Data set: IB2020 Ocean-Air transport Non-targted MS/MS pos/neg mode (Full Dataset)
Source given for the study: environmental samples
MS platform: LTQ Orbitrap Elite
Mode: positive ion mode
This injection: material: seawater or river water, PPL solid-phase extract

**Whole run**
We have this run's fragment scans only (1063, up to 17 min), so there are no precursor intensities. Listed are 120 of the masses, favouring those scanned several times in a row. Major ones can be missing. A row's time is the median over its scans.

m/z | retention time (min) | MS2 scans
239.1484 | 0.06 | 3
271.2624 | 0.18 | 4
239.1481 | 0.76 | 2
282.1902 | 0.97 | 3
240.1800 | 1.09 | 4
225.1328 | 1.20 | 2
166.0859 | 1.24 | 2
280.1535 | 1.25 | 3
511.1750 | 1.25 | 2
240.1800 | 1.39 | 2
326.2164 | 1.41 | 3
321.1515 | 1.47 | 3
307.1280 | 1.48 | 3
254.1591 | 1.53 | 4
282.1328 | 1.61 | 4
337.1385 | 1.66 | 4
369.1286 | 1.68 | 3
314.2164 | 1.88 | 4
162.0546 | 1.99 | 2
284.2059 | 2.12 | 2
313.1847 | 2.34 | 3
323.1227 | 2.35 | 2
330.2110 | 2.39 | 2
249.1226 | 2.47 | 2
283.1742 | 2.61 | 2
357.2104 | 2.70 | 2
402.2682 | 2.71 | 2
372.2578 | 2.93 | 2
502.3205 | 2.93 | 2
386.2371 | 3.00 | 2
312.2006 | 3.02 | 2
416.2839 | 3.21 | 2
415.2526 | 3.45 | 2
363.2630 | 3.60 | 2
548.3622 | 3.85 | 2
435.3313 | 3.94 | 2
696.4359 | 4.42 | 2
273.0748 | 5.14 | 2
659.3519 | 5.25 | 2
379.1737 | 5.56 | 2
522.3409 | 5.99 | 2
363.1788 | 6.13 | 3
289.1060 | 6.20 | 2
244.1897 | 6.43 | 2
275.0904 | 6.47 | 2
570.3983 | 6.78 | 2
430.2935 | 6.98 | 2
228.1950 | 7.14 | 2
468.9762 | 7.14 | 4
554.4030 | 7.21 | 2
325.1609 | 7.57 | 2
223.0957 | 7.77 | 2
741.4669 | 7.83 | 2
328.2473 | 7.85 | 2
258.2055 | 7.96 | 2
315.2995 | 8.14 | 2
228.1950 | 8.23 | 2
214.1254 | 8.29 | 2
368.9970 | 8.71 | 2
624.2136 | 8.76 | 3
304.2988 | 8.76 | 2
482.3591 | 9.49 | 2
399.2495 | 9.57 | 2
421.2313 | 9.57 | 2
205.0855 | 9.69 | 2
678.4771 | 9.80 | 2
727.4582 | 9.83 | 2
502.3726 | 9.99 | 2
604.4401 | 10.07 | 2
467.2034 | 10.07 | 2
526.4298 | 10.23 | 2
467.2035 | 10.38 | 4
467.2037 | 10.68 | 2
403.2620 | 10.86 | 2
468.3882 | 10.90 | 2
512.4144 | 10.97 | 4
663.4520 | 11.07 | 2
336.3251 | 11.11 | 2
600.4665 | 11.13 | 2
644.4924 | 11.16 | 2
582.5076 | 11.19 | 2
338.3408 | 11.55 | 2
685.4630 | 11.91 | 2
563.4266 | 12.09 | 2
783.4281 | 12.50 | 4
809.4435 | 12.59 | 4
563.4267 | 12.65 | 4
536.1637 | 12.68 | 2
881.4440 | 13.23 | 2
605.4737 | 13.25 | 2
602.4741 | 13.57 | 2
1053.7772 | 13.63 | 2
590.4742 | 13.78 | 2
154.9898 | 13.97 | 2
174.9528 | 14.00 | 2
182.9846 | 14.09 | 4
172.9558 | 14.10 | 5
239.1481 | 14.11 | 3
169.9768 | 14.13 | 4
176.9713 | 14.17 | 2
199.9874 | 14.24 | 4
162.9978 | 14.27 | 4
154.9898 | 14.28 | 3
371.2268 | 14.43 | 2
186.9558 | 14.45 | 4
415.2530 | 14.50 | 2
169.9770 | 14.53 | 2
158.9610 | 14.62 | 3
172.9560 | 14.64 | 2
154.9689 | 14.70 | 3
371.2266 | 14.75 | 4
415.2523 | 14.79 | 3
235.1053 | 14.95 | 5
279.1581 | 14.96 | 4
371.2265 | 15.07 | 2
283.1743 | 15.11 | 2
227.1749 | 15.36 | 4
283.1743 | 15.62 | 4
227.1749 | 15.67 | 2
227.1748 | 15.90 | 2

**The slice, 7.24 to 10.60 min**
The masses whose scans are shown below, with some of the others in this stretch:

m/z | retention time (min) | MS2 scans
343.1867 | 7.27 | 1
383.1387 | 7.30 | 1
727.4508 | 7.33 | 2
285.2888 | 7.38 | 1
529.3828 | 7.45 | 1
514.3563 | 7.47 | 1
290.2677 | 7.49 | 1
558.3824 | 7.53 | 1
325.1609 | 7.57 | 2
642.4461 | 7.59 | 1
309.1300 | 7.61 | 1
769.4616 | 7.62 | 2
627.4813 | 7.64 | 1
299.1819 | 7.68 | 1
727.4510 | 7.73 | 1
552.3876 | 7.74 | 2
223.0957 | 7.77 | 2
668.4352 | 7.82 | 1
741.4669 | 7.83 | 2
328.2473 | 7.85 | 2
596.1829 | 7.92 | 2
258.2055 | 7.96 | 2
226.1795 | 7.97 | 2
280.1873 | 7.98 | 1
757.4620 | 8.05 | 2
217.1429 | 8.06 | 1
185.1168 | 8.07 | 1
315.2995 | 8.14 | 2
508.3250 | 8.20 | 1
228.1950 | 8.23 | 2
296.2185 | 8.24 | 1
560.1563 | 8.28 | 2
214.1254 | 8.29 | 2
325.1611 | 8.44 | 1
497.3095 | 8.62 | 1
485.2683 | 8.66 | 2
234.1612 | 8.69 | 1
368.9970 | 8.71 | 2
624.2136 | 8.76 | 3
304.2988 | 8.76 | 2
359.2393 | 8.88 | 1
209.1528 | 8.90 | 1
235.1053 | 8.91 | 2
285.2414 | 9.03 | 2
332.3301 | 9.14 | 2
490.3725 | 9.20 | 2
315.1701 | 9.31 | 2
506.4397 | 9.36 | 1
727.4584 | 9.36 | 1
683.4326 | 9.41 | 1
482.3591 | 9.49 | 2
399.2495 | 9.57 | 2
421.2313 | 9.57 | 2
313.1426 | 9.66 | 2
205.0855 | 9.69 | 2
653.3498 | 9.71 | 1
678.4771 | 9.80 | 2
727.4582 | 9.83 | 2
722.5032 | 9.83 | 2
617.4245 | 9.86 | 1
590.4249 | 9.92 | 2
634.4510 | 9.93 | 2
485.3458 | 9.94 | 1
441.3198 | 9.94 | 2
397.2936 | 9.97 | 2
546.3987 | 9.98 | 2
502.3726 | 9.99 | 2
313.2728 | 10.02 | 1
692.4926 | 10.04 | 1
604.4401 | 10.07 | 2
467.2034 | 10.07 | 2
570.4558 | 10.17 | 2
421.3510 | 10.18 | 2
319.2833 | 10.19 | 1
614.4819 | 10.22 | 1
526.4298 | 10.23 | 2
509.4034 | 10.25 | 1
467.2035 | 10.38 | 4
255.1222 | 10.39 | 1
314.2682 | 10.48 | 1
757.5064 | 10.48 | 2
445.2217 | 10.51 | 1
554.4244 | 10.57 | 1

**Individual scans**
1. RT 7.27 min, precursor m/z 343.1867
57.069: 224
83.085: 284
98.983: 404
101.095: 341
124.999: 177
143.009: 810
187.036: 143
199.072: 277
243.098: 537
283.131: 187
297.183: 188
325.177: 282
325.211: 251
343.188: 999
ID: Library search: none. Formula candidates: C14H32O7P+, score 0.64; C19H28NaO4+, score 0.11. The first would be C14H31O7P as [M+H]+. Small ions: 101.095 C6H13O+, 83.085 C6H11+, 57.069 C4H9+.

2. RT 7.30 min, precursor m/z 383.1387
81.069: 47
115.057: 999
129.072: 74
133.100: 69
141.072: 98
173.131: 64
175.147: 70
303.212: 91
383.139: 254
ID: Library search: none. Formula: undetermined. Small ions: 173.131 C13H17+, 133.100 C10H13+.

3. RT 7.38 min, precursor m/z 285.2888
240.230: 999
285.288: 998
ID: [M+H]+ of C17H36N2O; a weak lead is N-[3-(Dimethylamino)propyl]dodecanamide, CCCCCCCCCCCC(=O)NCCCN(C)C or something close to it. A better scan would help confirm this. Estimated probability 0.52.
Candidates for C17H36N2O [M+H]+, with the chance of each: 47% N-[3-(Dimethylamino)propyl]dodecanamide, CCCCCCCCCCCC(=O)NCCCN(C)C; 9% N-[2-(dimethylamino)ethyl]tridecanamide, CCCCCCCCCCCCC(=O)NCCN(C)C; 7% N-[3-(ethylamino)propyl]dodecanamide, CCCCCCCCCCCC(=O)NCCCNCC; 37% other

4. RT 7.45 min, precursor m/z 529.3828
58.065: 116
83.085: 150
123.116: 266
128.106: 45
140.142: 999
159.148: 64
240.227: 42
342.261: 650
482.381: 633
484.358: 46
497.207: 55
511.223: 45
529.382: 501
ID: Ion C28H53N2O7+, likely [M+H]+ of C28H52N2O7; structure open. Estimated probability 0.83.

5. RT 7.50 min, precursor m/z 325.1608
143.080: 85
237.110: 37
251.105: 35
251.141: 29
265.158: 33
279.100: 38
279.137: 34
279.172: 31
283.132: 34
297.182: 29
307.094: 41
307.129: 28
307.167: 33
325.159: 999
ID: Composition C15H26NaO6+; not identified further. A better scan would help confirm this.

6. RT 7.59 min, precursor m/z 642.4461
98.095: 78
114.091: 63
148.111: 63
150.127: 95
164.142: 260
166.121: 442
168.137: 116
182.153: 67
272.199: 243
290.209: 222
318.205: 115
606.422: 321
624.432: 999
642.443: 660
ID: Best ion formula, uncertain: C37H60N3O6+. Estimated probability 0.80.

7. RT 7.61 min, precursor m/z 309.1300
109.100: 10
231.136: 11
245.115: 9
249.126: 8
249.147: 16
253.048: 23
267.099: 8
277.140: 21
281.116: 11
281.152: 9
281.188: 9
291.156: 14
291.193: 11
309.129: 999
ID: Best ion formula, uncertain: C14H22NaO6+. This ion alone may not settle the call.

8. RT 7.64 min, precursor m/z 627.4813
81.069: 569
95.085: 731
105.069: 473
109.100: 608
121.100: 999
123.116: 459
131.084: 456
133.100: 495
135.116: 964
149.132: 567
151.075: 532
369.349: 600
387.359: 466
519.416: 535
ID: Ion C36H67O8+, likely [M+H]+ of C36H66O8; structure open. Estimated probability 0.83.

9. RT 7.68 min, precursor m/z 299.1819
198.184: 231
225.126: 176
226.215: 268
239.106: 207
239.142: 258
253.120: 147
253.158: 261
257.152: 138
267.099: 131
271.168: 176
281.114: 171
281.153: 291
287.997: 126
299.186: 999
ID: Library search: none. Formula: undetermined.

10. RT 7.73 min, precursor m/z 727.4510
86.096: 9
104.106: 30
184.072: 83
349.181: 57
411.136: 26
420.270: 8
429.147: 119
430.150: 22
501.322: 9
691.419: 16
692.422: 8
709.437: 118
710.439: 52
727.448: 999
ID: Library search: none. Formula: undetermined. Precursor loses H2O to 709.437. Small ions: 86.096 C5H12N+.

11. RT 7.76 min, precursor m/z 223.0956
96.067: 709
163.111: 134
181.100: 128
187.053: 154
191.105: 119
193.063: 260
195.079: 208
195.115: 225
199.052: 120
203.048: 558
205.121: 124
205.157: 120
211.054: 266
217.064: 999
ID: Composition C12H15O4+; not identified further. A better scan would help confirm this.

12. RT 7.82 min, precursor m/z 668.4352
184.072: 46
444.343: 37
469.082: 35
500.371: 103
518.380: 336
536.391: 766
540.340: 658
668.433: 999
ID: Best ion formula, uncertain: C36H62NO10+. A better scan would help confirm this. Estimated probability 0.88.

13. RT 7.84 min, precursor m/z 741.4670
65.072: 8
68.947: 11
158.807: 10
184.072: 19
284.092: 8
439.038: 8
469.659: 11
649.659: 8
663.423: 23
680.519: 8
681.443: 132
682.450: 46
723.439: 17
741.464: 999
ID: Best ion formula, uncertain: C45H66NaO7+. A better scan would help confirm this. Estimated probability 0.77.

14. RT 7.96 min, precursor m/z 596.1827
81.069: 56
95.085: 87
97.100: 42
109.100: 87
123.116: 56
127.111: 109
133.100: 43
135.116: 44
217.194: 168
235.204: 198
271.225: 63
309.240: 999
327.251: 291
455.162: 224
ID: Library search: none. Formula: undetermined. Precursor loses C2H8NO4P to 455.162. Small ions: 127.111 C8H15O+, 123.116 C9H15+, 109.100 C8H13+, 95.085 C7H11+, 81.069 C6H9+.

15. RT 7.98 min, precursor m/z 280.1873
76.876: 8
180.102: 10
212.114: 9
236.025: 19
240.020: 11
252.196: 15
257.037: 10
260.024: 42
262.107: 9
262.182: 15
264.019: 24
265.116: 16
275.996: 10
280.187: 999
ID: Composition C14H27NNaO3+; not identified further. This ion alone may not settle the call.

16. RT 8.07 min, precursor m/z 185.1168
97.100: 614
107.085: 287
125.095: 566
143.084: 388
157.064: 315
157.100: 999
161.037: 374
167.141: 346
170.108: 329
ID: Best ion formula, uncertain: C10H17O3+. This spectrum alone may not be enough to confirm it.

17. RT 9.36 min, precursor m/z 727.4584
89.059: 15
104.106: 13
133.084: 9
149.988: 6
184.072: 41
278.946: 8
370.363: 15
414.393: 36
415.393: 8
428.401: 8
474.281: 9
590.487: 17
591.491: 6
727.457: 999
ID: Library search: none. Formula: undetermined. Small ions: 104.106 C5H14NO+, 89.059 C4H9O2+. Often a marker: 104.106 (choline), 89.059 (polyethylene glycol unit); isomers are possible.

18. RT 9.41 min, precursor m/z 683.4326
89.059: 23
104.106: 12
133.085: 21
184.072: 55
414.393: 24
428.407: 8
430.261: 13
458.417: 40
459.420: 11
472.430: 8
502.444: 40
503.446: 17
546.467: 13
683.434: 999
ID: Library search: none. Formula: undetermined. Small ions: 133.085 C6H13O3+, 104.106 C5H14NO+, 89.059 C4H9O2+. Often a marker: 133.085 (polyethylene glycol unit), 104.106 (choline), 89.059 (polyethylene glycol unit); isomers are possible.

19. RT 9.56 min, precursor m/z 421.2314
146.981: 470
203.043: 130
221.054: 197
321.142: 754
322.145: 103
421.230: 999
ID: Ion C18H39NaO7P+, likely [M+Na]+ of C18H39O7P; structure open. Estimated probability 1.00. Likely class: Organic phosphoric acids and derivatives.
Candidates for C18H39O7P [M+Na]+, with the chance of each: 17% Tri(butoxyethyl)phosphate, CCCCOCCOP(=O)(OCCOCCCC)OCCOCCCC; 83% other

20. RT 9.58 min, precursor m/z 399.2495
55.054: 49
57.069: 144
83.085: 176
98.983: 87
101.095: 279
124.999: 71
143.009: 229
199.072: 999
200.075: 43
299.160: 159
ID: Comes out with scan 19, and together they fit one molecule, C18H39O7P, as [M+Na]+ there and [M+H]+ here. Tri(butoxyethyl)phosphate, C18H39O7P, [M+H]+, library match (level 2). SMILES CCCCOCCOP(=O)(OCCOCCCC)OCCOCCCC. (Organic phosphoric acids and derivatives)

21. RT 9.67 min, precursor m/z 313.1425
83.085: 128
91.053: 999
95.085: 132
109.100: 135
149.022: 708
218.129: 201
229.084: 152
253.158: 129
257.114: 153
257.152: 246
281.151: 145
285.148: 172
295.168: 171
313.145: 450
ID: Composition C19H21O4+; not identified further. Estimated probability 0.99.

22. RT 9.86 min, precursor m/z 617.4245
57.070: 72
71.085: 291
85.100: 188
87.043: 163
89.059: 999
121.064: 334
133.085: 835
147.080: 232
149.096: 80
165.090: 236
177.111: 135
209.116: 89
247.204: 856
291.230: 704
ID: [M+H]+ of C33H60O10, probably Nonoxynol-9, CCCCCCCCCc1ccc(OCCOCCOCCOCCOCCOCCOCCOCCOCCO)cc1. Estimated probability 0.74. Likely class: Phenol ethers.
Candidates for C33H60O10 [M+H]+, with the chance of each: 74% Nonoxynol-9, CCCCCCCCCc1ccc(OCCOCCOCCOCCOCCOCCOCCOCCOCCO)cc1; 4% CCC(C)CC(C)(CC)c1ccc(OCCOCCOCCOCCOCCOCCOCCOCCOCCO)cc1; 22% other

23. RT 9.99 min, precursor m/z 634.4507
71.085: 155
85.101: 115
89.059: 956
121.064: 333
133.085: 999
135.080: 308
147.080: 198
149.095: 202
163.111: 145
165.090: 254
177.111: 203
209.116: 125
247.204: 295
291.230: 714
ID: Appears at about the same time as scan 22, and the two masses fit one molecule, C33H60O10, as [M+H]+ there and [M+NH4]+ here. C33H60O10, seen as [M+NH4]+. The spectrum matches Nonoxynol-9, CCCCCCCCCc1ccc(OCCOCCOCCOCCOCCOCCOCCOCCOCCO)cc1 (MSI level 2). Compound class: Benzenoids > Phenol ethers.

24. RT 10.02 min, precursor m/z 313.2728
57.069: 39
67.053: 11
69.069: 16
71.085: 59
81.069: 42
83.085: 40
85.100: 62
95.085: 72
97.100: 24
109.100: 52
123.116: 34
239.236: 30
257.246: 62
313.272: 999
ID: Composition C19H37O3+; not identified further. Estimated probability 1.00. Likely class: Glycerolipids.

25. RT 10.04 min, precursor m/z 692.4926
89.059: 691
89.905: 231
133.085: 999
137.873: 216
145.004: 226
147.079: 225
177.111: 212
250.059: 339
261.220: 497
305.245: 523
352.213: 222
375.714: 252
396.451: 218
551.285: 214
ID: Best ion formula, uncertain: C36H70NO11+. Estimated probability 0.53.
Candidates for C36H66O11 [M+NH4]+, with the chance of each: 14% CCCCCc1ccc(OCCOCCOCCOCCOCCOCCOCCOCCOCCOCCO)c(CCCCC)c1; 3% CCCCCCCCCCc1ccccc1OCCOCCOCCOCCOCCOCCOCCOCCOCCOCCO; 83% other

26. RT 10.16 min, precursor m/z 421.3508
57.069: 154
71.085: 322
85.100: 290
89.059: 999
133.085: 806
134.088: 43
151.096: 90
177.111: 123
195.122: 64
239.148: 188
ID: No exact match. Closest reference: Laureth-5, CCCCCCCCCCCCOCCOCCOCCOCCOCCO ([M+H]+ 407.3367), shifted by +14.0157 (+CH2). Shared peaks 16, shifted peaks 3. That gives C23H48O6 ([M+H]+). Most simply one more CH2 (methylated form or homolog), position undetermined. The scaffold is a hypothesis.

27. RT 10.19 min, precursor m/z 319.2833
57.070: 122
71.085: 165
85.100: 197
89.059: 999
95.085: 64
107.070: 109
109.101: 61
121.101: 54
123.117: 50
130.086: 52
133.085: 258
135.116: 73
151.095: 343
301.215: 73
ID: Tentative: Triethylene Glycol Monododecyl Ether (C18H38O4, [M+H]+), OCCOCCOCCOCCCCCCCCCCCC, or a close isomer. Chain, branch and double-bond positions are not determined.

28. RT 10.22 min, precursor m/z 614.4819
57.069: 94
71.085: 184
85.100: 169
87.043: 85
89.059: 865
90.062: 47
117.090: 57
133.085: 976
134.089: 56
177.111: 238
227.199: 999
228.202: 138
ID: Ion C31H68NO10+, likely [M+NH4]+ of C31H64O10; structure open. Estimated probability 0.96. Likely class: Organooxygen compounds.
Candidates for C31H64O10 [M+NH4]+, with the chance of each: 25% CCCCCCCCCCCCCOCCOCCOCCOCCOCCOCCOCCOCCOCCO; 7% CC(C)CCCCCCCCCCOCCOCCOCCOCCOCCOCCOCCOCCOCCO; 68% other

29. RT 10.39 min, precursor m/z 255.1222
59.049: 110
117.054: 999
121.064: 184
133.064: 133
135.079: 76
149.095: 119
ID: Composition C13H19O5+; not identified further. Estimated probability 0.98.

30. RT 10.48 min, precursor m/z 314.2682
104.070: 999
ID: Composition C18H36NO3+; not identified further. Estimated probability 1.00. Likely class: Carboxylic acids and derivatives.

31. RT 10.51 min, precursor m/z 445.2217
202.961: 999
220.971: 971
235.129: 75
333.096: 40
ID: [M+Na]+ of C20H38O7S: Docusate, CCCCC(CC)COC(=O)CC(C(=O)OCC(CC)CCCC)S(=O)(=O)O. Estimated probability 0.90. Likely class: Fatty Acyls.
Candidates for C20H38O7S [M+Na]+, with the chance of each: 90% Docusate, CCCCC(CC)COC(=O)CC(C(=O)OCC(CC)CCCC)S(=O)(=O)O; 10% other

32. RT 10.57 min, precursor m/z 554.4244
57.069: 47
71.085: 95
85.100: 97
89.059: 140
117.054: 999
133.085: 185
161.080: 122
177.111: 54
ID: [M+NH4]+ of C28H56O9; a weak lead is CCCCCCCCCCCCCOCCOCCOCCOCCOCCOCCOCC(=O)OC or something close to it. Estimated probability 0.51. Likely class: Carboxylic acids and derivatives.
Candidates for C28H56O9 [M+NH4]+, with the chance of each: 41% CCCCCCCCCCCCCOCCOCCOCCOCCOCCOCCOCC(=O)OC; 5% CCCCCCCCCCCCOCCOCCOCCOCCOCCOCCOCCC(=O)OC; 54% other

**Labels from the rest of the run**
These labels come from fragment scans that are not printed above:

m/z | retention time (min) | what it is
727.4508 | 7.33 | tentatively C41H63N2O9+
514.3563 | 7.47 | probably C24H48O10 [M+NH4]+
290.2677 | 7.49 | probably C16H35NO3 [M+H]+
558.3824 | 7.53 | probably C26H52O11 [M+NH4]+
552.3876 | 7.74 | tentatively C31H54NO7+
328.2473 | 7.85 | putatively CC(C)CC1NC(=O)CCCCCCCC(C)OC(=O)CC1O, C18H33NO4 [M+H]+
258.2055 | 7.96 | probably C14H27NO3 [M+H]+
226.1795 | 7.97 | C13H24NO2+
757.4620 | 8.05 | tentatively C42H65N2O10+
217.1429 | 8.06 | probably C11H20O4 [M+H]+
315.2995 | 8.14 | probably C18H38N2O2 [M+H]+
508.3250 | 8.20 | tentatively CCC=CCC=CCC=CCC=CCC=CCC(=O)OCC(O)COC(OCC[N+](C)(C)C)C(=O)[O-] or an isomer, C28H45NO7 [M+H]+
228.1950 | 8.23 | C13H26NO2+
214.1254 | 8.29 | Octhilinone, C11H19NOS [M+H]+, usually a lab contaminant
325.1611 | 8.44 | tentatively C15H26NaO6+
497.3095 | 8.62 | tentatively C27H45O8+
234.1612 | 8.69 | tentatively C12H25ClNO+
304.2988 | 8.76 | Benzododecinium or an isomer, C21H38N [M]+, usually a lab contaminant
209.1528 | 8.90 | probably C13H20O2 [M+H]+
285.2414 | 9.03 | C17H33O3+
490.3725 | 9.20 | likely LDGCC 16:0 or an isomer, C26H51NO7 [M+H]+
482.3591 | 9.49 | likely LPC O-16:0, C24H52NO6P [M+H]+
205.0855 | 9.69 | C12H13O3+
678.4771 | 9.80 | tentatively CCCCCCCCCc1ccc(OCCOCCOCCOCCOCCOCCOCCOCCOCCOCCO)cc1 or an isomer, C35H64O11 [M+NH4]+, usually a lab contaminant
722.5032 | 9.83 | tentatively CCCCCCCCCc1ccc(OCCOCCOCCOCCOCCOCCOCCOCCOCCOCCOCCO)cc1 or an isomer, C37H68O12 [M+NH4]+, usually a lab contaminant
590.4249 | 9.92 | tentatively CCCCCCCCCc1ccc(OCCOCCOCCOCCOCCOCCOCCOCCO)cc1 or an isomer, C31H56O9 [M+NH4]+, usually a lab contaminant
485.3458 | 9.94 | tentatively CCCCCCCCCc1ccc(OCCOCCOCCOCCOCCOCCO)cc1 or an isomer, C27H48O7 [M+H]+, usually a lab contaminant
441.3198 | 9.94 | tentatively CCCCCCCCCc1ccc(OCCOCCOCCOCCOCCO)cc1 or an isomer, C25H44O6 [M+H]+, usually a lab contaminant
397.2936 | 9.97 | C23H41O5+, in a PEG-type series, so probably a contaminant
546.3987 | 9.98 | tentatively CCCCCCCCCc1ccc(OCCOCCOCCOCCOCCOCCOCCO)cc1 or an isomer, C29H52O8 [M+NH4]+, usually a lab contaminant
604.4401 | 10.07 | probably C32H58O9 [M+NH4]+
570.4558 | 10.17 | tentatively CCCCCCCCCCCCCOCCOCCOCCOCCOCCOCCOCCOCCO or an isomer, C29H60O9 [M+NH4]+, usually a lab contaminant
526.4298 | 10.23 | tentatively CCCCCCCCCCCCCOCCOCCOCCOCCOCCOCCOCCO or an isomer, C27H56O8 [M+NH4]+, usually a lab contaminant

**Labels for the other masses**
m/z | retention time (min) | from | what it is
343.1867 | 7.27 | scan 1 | unlabelled
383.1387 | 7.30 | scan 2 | unlabelled
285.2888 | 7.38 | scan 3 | tentatively N-[3-(Dimethylamino)propyl]dodecanamide or an isomer, C17H36N2O [M+H]+, usually a lab contaminant
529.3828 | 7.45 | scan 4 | probably C28H52N2O7 [M+H]+
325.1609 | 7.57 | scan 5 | probably C15H26NaO6+
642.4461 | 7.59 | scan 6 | tentatively C37H60N3O6+
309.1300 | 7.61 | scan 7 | tentatively C14H22NaO6+
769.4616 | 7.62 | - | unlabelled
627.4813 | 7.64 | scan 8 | probably C36H66O8 [M+H]+
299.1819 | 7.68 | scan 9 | unlabelled
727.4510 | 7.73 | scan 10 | unlabelled
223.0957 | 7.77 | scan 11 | probably C12H15O4+
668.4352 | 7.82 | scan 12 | tentatively C36H62NO10+
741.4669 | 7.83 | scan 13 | tentatively C45H66NaO7+
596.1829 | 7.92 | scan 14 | unlabelled
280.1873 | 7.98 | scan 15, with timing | probably [M+Na]+ of the molecule that gives 258.2055 (C14H27NO3)
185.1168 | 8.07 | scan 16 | tentatively C10H17O3+
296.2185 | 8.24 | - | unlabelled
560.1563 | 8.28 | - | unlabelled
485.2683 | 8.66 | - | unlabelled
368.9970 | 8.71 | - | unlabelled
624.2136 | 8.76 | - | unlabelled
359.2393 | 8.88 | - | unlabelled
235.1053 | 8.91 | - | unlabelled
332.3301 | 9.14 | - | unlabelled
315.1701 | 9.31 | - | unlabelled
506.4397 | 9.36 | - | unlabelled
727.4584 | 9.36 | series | probably a PEG-type polymer or detergent, one of a series 44.026 Da apart in neutral mass
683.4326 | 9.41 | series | probably a PEG-type polymer or detergent, one of a series 44.026 Da apart in neutral mass
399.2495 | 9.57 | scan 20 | putatively Tri(butoxyethyl)phosphate, C18H39O7P [M+H]+, usually a lab contaminant
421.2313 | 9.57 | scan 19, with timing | probably [M+Na]+ of the molecule that gives 399.2495 (putatively Tri(butoxyethyl)phosphate), usually a lab contaminant
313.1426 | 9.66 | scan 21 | C19H21O4+
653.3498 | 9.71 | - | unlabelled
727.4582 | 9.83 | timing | probably [M+Na]+ of the molecule that gives 722.5032 (C37H68O12), usually a lab contaminant
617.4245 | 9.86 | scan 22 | likely Nonoxynol-9, C33H60O10 [M+H]+, usually a lab contaminant
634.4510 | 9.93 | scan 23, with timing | probably [M+NH4]+ of the molecule that gives 617.4245 (likely Nonoxynol-9), usually a lab contaminant
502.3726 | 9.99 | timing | probably [M+NH4]+ of the molecule that gives 485.3458 (tentatively CCCCCCCCCc1ccc(OCCOCCOCCOCCOCCOCCO)cc1 or an isomer), usually a lab contaminant
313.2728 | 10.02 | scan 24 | C19H37O3+
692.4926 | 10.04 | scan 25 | tentatively C36H70NO11+
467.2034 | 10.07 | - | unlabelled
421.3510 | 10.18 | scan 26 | probably C23H48O6 [M+H]+
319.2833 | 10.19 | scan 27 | tentatively Triethylene Glycol Monododecyl Ether or an isomer, C18H38O4 [M+H]+, usually a lab contaminant
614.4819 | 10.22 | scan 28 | probably C31H64O10 [M+NH4]+
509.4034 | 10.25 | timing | probably [M+H]+ of the molecule that gives 526.4298 (tentatively CCCCCCCCCCCCCOCCOCCOCCOCCOCCOCCOCCO or an isomer), usually a lab contaminant
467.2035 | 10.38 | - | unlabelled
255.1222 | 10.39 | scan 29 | C13H19O5+
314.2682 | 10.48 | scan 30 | C18H36NO3+
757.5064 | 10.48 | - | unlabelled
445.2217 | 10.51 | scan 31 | Docusate, C20H38O7S [M+Na]+, usually a lab contaminant
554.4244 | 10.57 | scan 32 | tentatively CCCCCCCCCCCCCOCCOCCOCCOCCOCCOCCOCC(=O)OC or an isomer, C28H56O9 [M+NH4]+, usually a lab contaminant

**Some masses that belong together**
- At 7.96 min, 2 masses probably come from one molecule, C14H27NO3: 258.2055 [M+H]+ and 280.1873 [M+Na]+.
- At 9.57 min, 2 masses probably come from one molecule, putatively Tri(butoxyethyl)phosphate (C18H39O7P), usually a lab contaminant: 399.2495 [M+H]+ and 421.2313 [M+Na]+.
- At 9.83 min, 2 masses probably come from one molecule, tentatively CCCCCCCCCc1ccc(OCCOCCOCCOCCOCCOCCOCCOCCOCCOCCOCCO)cc1 or an isomer (C37H68O12), usually a lab contaminant: 722.5032 [M+NH4]+ and 727.4582 [M+Na]+.
- At 9.86 min, 2 masses probably come from one molecule, likely Nonoxynol-9 (C33H60O10), usually a lab contaminant: 617.4245 [M+H]+ and 634.4510 [M+NH4]+.
- At 9.94 min, 2 masses probably come from one molecule, tentatively CCCCCCCCCc1ccc(OCCOCCOCCOCCOCCOCCO)cc1 or an isomer (C27H48O7), usually a lab contaminant: 485.3458 [M+H]+ and 502.3726 [M+NH4]+.
- At 10.23 min, 2 masses probably come from one molecule, tentatively CCCCCCCCCCCCCOCCOCCOCCOCCOCCOCCOCCO or an isomer (C27H56O8), usually a lab contaminant: 526.4298 [M+NH4]+ and 509.4034 [M+H]+.